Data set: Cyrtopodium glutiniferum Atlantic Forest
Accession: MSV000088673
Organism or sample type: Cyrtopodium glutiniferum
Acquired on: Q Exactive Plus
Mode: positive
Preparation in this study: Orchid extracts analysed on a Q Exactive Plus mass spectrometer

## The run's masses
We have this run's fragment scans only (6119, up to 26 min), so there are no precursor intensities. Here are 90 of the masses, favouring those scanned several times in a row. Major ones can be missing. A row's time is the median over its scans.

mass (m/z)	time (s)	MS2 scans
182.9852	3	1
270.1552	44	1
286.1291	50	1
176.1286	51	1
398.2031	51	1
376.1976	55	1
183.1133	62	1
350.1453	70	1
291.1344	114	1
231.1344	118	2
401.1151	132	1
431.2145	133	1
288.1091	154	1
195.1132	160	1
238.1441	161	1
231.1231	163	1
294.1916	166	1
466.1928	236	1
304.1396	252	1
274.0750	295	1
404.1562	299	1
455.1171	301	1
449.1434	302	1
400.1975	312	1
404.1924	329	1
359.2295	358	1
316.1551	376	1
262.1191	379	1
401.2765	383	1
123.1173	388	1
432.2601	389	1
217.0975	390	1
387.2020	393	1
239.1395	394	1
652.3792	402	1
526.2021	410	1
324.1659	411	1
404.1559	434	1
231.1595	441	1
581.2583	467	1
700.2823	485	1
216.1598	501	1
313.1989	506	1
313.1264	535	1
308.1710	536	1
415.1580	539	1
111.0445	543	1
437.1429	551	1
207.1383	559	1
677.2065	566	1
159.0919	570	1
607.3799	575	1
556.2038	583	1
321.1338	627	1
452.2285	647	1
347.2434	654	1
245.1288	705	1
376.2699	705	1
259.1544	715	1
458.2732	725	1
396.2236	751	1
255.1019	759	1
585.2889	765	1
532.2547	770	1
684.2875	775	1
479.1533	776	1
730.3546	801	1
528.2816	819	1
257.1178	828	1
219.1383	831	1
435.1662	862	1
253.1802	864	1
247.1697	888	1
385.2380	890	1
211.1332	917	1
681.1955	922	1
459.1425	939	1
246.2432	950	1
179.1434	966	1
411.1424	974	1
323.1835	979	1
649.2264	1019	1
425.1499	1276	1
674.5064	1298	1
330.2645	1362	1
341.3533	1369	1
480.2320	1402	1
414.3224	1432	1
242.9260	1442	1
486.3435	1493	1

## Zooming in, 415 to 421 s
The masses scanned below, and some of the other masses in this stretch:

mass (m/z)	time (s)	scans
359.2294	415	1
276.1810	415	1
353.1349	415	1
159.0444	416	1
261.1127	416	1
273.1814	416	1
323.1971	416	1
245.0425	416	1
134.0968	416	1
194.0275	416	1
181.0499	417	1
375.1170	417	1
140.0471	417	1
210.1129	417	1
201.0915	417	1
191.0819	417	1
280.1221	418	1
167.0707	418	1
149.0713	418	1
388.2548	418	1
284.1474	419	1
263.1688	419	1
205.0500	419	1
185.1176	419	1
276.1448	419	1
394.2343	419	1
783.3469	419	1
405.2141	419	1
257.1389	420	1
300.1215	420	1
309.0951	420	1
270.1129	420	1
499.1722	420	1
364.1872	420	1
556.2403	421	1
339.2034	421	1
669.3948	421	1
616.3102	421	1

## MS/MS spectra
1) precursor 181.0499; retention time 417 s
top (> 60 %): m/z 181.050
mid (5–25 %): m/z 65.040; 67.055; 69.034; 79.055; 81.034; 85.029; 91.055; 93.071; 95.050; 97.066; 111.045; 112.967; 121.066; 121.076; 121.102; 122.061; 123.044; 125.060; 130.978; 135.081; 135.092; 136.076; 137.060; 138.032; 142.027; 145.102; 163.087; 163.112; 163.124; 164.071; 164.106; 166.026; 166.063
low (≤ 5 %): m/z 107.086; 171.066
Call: Tentative composition C9H9O4+. May be an in-source fragment.

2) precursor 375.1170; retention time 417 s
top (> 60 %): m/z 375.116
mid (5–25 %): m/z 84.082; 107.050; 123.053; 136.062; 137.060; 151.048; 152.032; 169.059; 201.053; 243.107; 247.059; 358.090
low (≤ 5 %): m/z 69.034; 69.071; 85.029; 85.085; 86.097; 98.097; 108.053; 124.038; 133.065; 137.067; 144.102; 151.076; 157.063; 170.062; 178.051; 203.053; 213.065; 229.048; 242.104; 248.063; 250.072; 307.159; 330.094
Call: Ion C16H20N2NaO7+, likely [M+Na]+ of C16H20N2O7; structure open. (p = 0.98). Likely class: Carboxylic acids and derivatives.
Assigned peaks: 375.116 precursor; 250.072 C12H12NO5+ (C4H8NNaO2 lost); 247.059 C11H12NaO5+ (C5H8N2O2 lost); 242.104 C11H16NO5+ (C5H4NNaO2 lost); 229.048 C11H10NaO4+ (C5H10N2O3 lost); 213.065 C10H10N2NaO2+ (C6H10O5 lost); 201.053 C10H10NaO3+ (C6H10N2O4 lost); 178.051 C9H8NO3+ (C7H12NNaO4 lost); 169.059 C5H10N2NaO3+; 157.063 C9H10NaO+; 152.032 C5H7NNaO3+; 151.076 C9H11O2+; 151.048 C5H8N2NaO2+; 137.060 C8H9O2+; 133.065 C9H9O+; 124.038 C4H7NNaO2+; 123.053 C4H8N2NaO+; 107.050 C7H7O+; 98.097 C6H12N+; 86.097 C5H12N+; 85.029 C4H5O2+; 84.082 C5H10N+; 69.071 C5H9+

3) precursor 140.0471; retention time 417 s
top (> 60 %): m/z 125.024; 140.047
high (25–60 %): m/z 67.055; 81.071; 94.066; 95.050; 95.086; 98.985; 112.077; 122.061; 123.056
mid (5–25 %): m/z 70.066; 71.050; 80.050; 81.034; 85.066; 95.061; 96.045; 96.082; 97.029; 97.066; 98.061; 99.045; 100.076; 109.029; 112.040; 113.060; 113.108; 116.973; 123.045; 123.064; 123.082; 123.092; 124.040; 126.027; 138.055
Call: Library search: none. Formula: undetermined. Fragments with one fitting formula: 125.024 C6H5O3+, 123.045 C7H7O2+, 112.040 C5H6NO2+, 109.029 C6H5O2+, 99.045 C5H7O2+, 97.029 C5H5O2+, 96.045 C5H6NO+, 95.050 C6H7O+, 85.066 C5H9O+, 81.034 C5H5O+, 71.050 C4H7O+.

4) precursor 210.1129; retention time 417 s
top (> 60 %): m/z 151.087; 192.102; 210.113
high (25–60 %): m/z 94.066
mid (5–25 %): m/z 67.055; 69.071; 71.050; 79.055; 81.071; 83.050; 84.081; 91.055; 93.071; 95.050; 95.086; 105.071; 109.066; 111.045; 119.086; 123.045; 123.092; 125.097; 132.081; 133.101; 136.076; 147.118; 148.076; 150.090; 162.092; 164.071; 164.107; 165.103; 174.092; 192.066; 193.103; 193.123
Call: The ion is C11H16NO3+. (p = 1.00).
Assigned peaks: 210.113 precursor; 192.102 C11H14NO2+ (H2O lost); 174.092 C11H12NO+ (2 H2O lost); 164.107 C10H14NO+ (CH2O2 lost); 164.071 C9H10NO2+ (C2H6O lost); 162.092 C10H12NO+ (CH4O2 lost); 148.076 C9H10NO+ (C2H6O2 lost); 136.076 C8H10NO+ (C3H6O2 lost); 133.101 C10H13+ (CH3NO3 lost); 132.081 C9H10N+ (C2H6O3 lost); 125.097 C8H13O+ (C3H3NO2 lost); 123.045 C7H7O2+ (C4H9NO lost); 119.086 C9H11+ (C2H5NO3 lost); 111.045 C6H7O2+ (C5H9NO lost); 109.066 C7H9O+ (C4H7NO2 lost); 105.071 C8H9+ (C3H7NO3 lost); 95.086 C7H11+ (C4H5NO3 lost); 95.050 C6H7O+ (C5H9NO2 lost); 94.066 C6H8N+ (C5H8O3 lost); 93.071 C7H9+ (C4H7NO3 lost); 91.055 C7H7+ (C4H9NO3 lost); 84.081 C5H10N+ (C6H6O3 lost); 83.050 C5H7O+ (C6H9NO2 lost); 81.071 C6H9+ (C5H7NO3 lost); 79.055 C6H7+ (C5H9NO3 lost); 71.050 C4H7O+ (C7H9NO2 lost); 69.071 C5H9+ (C6H7NO3 lost); 67.055 C5H7+ (C6H9NO3 lost)

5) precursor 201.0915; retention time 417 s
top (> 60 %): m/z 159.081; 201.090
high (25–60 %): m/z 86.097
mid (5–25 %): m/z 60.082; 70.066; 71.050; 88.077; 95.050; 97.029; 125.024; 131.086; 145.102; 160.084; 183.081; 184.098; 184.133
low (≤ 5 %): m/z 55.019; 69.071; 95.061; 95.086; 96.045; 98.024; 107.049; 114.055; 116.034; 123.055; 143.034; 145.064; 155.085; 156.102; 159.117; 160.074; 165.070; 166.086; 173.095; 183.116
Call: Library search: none. Formula: undetermined. Neutral losses: H2O to 183.081, C2H2O to 159.081. Fragments with one fitting formula: 159.081 C11H11O+, 145.102 C11H13+, 131.086 C10H11+, 97.029 C5H5O2+, 95.050 C6H7O+, 86.097 C5H12N+, 70.066 C4H8N+. Possible markers: 86.097 (leucine or isoleucine immonium), 70.066 (proline immonium).

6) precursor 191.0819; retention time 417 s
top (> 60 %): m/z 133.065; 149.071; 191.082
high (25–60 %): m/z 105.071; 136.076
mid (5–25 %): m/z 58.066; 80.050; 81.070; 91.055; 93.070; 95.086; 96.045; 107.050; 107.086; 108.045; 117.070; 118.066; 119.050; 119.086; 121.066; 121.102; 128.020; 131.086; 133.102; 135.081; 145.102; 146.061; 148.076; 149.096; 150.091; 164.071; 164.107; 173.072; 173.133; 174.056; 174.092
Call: Tentative composition C10H11N2O2+. (p = 0.65).
Assigned peaks: 191.082 precursor; 174.056 C10H8NO2+ (NH3 lost); 173.072 C10H9N2O+ (H2O lost); 164.071 C9H10NO2+ (HCN lost); 149.071 C8H9N2O+ (C2H2O lost); 148.076 C9H10NO+ (HNCO lost); 146.061 C9H8NO+ (CH3NO lost); 136.076 C8H10NO+ (C2HNO lost); 135.081 C9H11O+ (CN2O lost); 133.065 C9H9O+ (CH2N2O lost); 121.066 C8H9O+ (C2H2N2O lost); 119.086 C9H11+ (CN2O2 lost); 119.050 C8H7O+ (C2H4N2O lost); 118.066 C8H8N+ (C2H3NO2 lost); 117.070 C9H9+ (CH2N2O2 lost); 108.045 C6H6NO+ (C4H5NO lost); 107.086 C8H11+ (C2N2O2 lost); 107.050 C7H7O+ (C3H4N2O lost); 105.071 C8H9+ (C2H2N2O2 lost); 96.045 C5H6NO+ (C5H5NO lost); 95.086 C7H11+ (C3N2O2 lost); 93.070 C7H9+ (C3H2N2O2 lost); 91.055 C7H7+ (C3H4N2O2 lost); 81.070 C6H9+ (C4H2N2O2 lost); 80.050 C5H6N+ (C5H5NO2 lost)

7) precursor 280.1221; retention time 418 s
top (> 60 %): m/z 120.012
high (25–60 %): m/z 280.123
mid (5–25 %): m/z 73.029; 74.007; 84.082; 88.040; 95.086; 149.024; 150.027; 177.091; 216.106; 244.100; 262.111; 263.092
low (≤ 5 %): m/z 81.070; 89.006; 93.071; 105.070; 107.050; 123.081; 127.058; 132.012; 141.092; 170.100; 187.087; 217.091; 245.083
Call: Tentative composition C11H22NO5S+. (p = 0.59).
Assigned peaks: 280.123 precursor; 217.091 C10H17O3S+ (CH5NO2 lost); 216.106 C10H18NO2S+ (CH2O2 + H2O lost); 177.091 C11H13O2+; 149.024 C8H5O3+; 120.012 C3H6NO2S+ (C8H16O3 lost); 95.086 C7H11+ (C4H11NO5S lost); 88.040 C3H6NO2+ (C8H16O3S lost); 84.082 C5H10N+ (C6H12O5S lost); 74.007 C2H4NS+; 73.029 C3H5O2+

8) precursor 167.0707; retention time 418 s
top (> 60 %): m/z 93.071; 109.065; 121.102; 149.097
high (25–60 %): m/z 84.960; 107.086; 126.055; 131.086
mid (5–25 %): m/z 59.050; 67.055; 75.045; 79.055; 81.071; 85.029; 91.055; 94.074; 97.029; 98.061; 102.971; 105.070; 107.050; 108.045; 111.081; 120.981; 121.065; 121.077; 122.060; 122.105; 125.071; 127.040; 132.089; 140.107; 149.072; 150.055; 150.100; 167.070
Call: The ion is C9H11O3+. May be an in-source fragment.

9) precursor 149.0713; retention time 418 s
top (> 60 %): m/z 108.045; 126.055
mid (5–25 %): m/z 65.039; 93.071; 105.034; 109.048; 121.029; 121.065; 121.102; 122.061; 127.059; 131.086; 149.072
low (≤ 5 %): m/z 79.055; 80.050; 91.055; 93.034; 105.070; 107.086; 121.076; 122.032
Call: Tentative composition C8H9N2O+.

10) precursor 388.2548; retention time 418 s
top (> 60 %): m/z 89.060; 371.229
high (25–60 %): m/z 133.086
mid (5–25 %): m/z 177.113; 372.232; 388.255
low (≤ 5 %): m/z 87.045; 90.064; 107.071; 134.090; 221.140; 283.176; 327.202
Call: C16H34O9, seen as [M+NH4]+; assigned to Octaethylene glycol, OCCOCCOCCOCCOCCOCCOCCOCCO. (p = 0.91). Likely class: Organooxygen compounds.
Possible structures for C16H34O9 [M+NH4]+ (probability): Octaethylene glycol, OCCOCCOCCOCCOCCOCCOCCOCCO: 0.91; none of these: 0.09
Assigned peaks: 388.255 precursor; 371.229 C16H35O9+ (NH3 lost); 177.113 C8H17O4+ from *CCOCCOCCOCCO; 133.086 C6H13O3+ from *CCOCCOCCO; 89.060 C4H9O2+ from *CCOCCO; 87.045 C4H7O2+

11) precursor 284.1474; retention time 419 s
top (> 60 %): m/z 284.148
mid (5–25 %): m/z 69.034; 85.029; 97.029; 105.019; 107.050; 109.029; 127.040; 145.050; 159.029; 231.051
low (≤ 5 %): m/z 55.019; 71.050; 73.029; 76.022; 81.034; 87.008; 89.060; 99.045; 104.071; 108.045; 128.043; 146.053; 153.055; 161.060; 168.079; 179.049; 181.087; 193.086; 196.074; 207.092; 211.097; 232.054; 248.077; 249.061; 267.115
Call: Tentative composition C12H23NNaO5+. Another ion of the same compound would help confirm this. (p = 0.69).
Assigned peaks: 284.148 precursor; 211.097 C11H15O4+; 181.087 C10H13O3+; 161.060 C10H9O2+; 159.029 C6H7O5+; 153.055 C8H9O3+; 145.050 C6H9O4+ (C6H14NNaO lost); 127.040 C6H7O3+; 109.029 C6H5O2+; 108.045 C6H6NO+; 107.050 C7H7O+; 105.019 C3H5O4+ (C9H18NNaO lost); 104.071 C4H10NO2+ (C8H13NaO3 lost); 99.045 C5H7O2+ (C7H16NNaO3 lost); 97.029 C5H5O2+; 89.060 C4H9O2+ (C8H14NNaO3 lost); 87.008 C3H3O3+ (C9H20NNaO2 lost); 85.029 C4H5O2+ (C8H18NNaO3 lost); 81.034 C5H5O+; 73.029 C3H5O2+; 71.050 C4H7O+; 69.034 C4H5O+; 55.019 C3H3O+

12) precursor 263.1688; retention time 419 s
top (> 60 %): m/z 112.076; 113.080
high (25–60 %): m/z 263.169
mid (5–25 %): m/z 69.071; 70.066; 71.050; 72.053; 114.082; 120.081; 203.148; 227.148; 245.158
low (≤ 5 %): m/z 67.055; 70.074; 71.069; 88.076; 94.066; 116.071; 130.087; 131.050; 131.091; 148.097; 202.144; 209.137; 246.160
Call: Tentative composition C12H24NO5+. What was isolated is the M+1 isotope of that ion. (p = 0.59)

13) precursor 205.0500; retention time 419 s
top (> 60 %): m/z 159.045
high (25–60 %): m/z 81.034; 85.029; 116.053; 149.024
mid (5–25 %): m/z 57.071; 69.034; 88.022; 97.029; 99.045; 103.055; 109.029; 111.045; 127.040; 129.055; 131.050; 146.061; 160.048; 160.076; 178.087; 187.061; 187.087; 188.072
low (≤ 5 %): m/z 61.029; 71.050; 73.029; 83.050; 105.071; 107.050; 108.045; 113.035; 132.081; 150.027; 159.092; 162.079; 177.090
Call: The ion is C11H9O4+. (p = 1.00).
Assigned peaks: 159.045 C10H7O2+ (CH2O2 lost); 149.024 C8H5O3+ (C3H4O lost); 131.050 C9H7O+ (C2H2O3 lost); 109.029 C6H5O2+ (C5H4O2 lost); 103.055 C8H7+ (C3H2O4 lost); 97.029 C5H5O2+ (C6H4O2 lost); 85.029 C4H5O2+ (C7H4O2 lost); 81.034 C5H5O+ (C6H4O3 lost); 69.034 C4H5O+ (C7H4O3 lost)

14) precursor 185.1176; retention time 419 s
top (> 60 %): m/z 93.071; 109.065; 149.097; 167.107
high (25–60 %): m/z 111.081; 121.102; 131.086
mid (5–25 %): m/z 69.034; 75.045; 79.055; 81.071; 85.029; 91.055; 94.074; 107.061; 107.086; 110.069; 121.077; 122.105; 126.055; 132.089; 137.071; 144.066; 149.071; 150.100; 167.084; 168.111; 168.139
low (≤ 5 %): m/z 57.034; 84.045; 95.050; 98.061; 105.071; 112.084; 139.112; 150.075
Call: The ion is C10H17O3+. (p = 1.00).
Assigned peaks: 167.107 C10H15O2+ (H2O lost); 149.097 C10H13O+ (2 H2O lost); 131.086 C10H11+ (3 H2O lost); 121.102 C9H13+ (CH2O2 + H2O lost); 111.081 C7H11O+ (C3H6O2 lost); 109.065 C7H9O+ (C3H8O2 lost); 107.086 C8H11+ (C2H6O3 lost); 105.071 C8H9+; 93.071 C7H9+ (C3H8O3 lost); 91.055 C7H7+; 85.029 C4H5O2+ (C6H12O lost); 81.071 C6H9+ (C4H8O3 lost); 79.055 C6H7+ (C4H10O3 lost); 75.045 C3H7O2+ (C7H10O lost); 69.034 C4H5O+ (C6H12O2 lost)

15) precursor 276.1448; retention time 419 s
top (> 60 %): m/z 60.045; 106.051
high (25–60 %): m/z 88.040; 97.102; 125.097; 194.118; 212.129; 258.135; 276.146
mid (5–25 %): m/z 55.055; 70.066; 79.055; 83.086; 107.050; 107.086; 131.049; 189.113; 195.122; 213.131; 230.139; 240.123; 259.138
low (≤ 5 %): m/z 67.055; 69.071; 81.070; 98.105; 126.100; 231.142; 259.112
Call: Ion C12H22NO6+, likely [M+H]+ of C12H21NO6; structure open. (p = 1.00).
Possible structures for C12H21NO6 [M+H]+ (probability): O=C(O)CCCCCCCC(=O)NC(CO)C(=O)O (in silico): 0.14; none of these: 0.86
Assigned peaks: 276.146 precursor; 258.135 C12H20NO5+ (H2O lost); 230.139 C11H20NO4+ (CH2O2 lost); 212.129 C11H18NO3+ (CH2O2 + H2O lost); 194.118 C11H16NO2+; 189.113 C9H17O4+ (C3H5NO2 lost); 131.049 C9H7O+; 125.097 C8H13O+ (C4H9NO5 lost); 107.086 C8H11+ (C4H11NO6 lost); 107.050 C7H7O+; 106.051 C3H8NO3+ (C9H14O3 lost); 97.102 C7H13+ (C5H9NO6 lost); 88.040 C3H6NO2+ (C9H16O4 lost); 83.086 C6H11+ (C6H11NO6 lost); 79.055 C6H7+ (C6H15NO6 lost); 70.066 C4H8N+; 67.055 C5H7+; 60.045 C2H6NO+; 55.055 C4H7+

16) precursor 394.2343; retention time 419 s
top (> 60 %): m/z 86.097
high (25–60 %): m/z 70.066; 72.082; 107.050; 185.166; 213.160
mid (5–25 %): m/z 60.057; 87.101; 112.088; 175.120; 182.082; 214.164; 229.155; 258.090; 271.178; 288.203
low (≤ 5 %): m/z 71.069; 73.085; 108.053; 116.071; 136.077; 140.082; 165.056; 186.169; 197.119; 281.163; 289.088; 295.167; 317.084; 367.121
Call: Tentatively Val-Leu-Tyr, CC(C)CC(NC(=O)C(N)C(C)C)C(=O)NC(Cc1ccc(O)cc1)C(=O)O or a related isomer (C20H31N3O5, [M+H]+). (p = 0.52). Likely class: Polypeptides.
Assigned peaks: 229.155 C11H21N2O3+ (C9H11NO2 lost); 213.160 C11H21N2O2+ (C9H11NO3 lost); 185.166 C10H21N2O+; 182.082 C9H12NO3+; 136.077 C8H10NO+; 112.088 C5H10N3+; 107.050 C7H7O+; 86.097 C5H12N+; 72.082 C4H10N+; 70.066 C4H8N+

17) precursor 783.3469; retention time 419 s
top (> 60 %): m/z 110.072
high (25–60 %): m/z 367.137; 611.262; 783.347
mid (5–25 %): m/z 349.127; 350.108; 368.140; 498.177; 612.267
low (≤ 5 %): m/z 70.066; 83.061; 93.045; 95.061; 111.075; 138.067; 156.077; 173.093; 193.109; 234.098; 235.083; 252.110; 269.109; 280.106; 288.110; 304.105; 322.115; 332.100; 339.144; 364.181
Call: Tentative composition C32H51N10O11S+. (p = 0.79).
Assigned peaks: 783.347 precursor; 173.093 C7H13N2O3+; 156.077 C6H10N3O2+; 110.072 C5H8N3+; 70.066 C4H8N+

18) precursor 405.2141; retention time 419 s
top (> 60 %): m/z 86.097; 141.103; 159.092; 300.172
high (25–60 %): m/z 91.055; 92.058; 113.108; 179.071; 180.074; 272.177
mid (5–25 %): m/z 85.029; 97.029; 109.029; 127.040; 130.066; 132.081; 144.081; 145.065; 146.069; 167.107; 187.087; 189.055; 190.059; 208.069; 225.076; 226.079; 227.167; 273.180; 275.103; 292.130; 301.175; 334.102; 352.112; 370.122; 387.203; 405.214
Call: Ion C20H29N4O5+, likely [M+H]+ of C20H28N4O5; structure open. (p = 0.80).
Possible structures for C20H28N4O5 [M+H]+ (probability): CC(C)CC(N)C(=O)NC(Cc1c[nH]c2ccccc12)C(=O)NC(CO)C(=O)O: 0.15; CCC(C)C(NC(=O)C(N)Cc1c[nH]c2ccccc12)C(=O)NC(CO)C(=O)O: 0.14; CCC(C)C(N)C(=O)NC(Cc1c[nH]c2ccccc12)C(=O)NC(CO)C(=O)O: 0.12; CC(C)CC(NC(=O)C(N)Cc1c[nH]c2ccccc12)C(=O)NC(CO)C(=O)O: 0.07; none of these: 0.52
Assigned peaks: 405.214 precursor; 300.172 C17H22N3O2+ (C3H7NO3 lost); 292.130 C14H18N3O4+ (C6H11NO lost); 275.103 C14H15N2O4+ (C6H14N2O lost); 272.177 C16H22N3O+ (C4H7NO4 lost); 226.079 C18H10+•; 225.076 C9H11N3O4+•; 189.055 C11H9O3+; 187.087 C11H11N2O+; 179.071 C10H11O3+; 167.107 C10H15O2+; 159.092 C10H11N2+; 145.065 C10H9O+; 144.081 C10H10N+; 141.103 C7H13N2O+; 132.081 C9H10N+; 130.066 C9H8N+; 127.040 C6H7O3+; 113.108 C6H13N2+; 109.029 C6H5O2+; 97.029 C5H5O2+; 91.055 C7H7+; 86.097 C5H12N+; 85.029 C4H5O2+

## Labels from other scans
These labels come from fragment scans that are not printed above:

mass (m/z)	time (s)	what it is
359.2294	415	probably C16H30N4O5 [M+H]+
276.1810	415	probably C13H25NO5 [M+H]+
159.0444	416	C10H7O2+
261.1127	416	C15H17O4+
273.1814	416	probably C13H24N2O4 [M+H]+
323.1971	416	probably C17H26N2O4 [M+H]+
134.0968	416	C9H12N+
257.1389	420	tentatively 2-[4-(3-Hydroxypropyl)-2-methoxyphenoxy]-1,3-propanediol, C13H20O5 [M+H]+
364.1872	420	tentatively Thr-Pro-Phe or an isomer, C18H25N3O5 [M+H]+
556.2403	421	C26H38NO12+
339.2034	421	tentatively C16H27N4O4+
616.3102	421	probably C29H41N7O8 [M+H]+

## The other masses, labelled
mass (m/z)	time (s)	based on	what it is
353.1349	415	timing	probably [M+H]+ of the molecule that gives 375.1170 (C16H20N2O7)
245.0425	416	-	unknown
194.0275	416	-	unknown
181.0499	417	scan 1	tentatively C9H9O4+
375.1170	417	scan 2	probably C16H20N2O7 [M+Na]+
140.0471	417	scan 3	unknown
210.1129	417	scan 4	C11H16NO3+
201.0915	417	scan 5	unknown
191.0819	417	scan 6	tentatively C10H11N2O2+
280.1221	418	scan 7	tentatively C11H22NO5S+
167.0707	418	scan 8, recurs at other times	probably C9H11O3+ (perhaps background, or a peak's tail)
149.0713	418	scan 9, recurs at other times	tentatively C8H9N2O+ (perhaps background, or a peak's tail)
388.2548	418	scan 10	Octaethylene glycol, C16H34O9 [M+NH4]+, usually a lab contaminant
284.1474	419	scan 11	tentatively C12H23NNaO5+
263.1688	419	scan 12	perhaps an isotope peak of C12H24NO5+
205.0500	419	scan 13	C11H9O4+
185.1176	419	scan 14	C10H17O3+
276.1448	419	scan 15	probably C12H21NO6 [M+H]+
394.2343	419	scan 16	tentatively Val-Leu-Tyr or an isomer, C20H31N3O5 [M+H]+
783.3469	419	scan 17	tentatively C32H51N10O11S+
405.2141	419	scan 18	probably C20H28N4O5 [M+H]+
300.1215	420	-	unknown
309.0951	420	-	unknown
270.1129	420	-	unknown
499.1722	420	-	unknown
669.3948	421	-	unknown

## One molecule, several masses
- At 417 s, 2 masses probably come from one molecule, C16H20N2O7: 375.1170 [M+Na]+ and 353.1349 [M+H]+.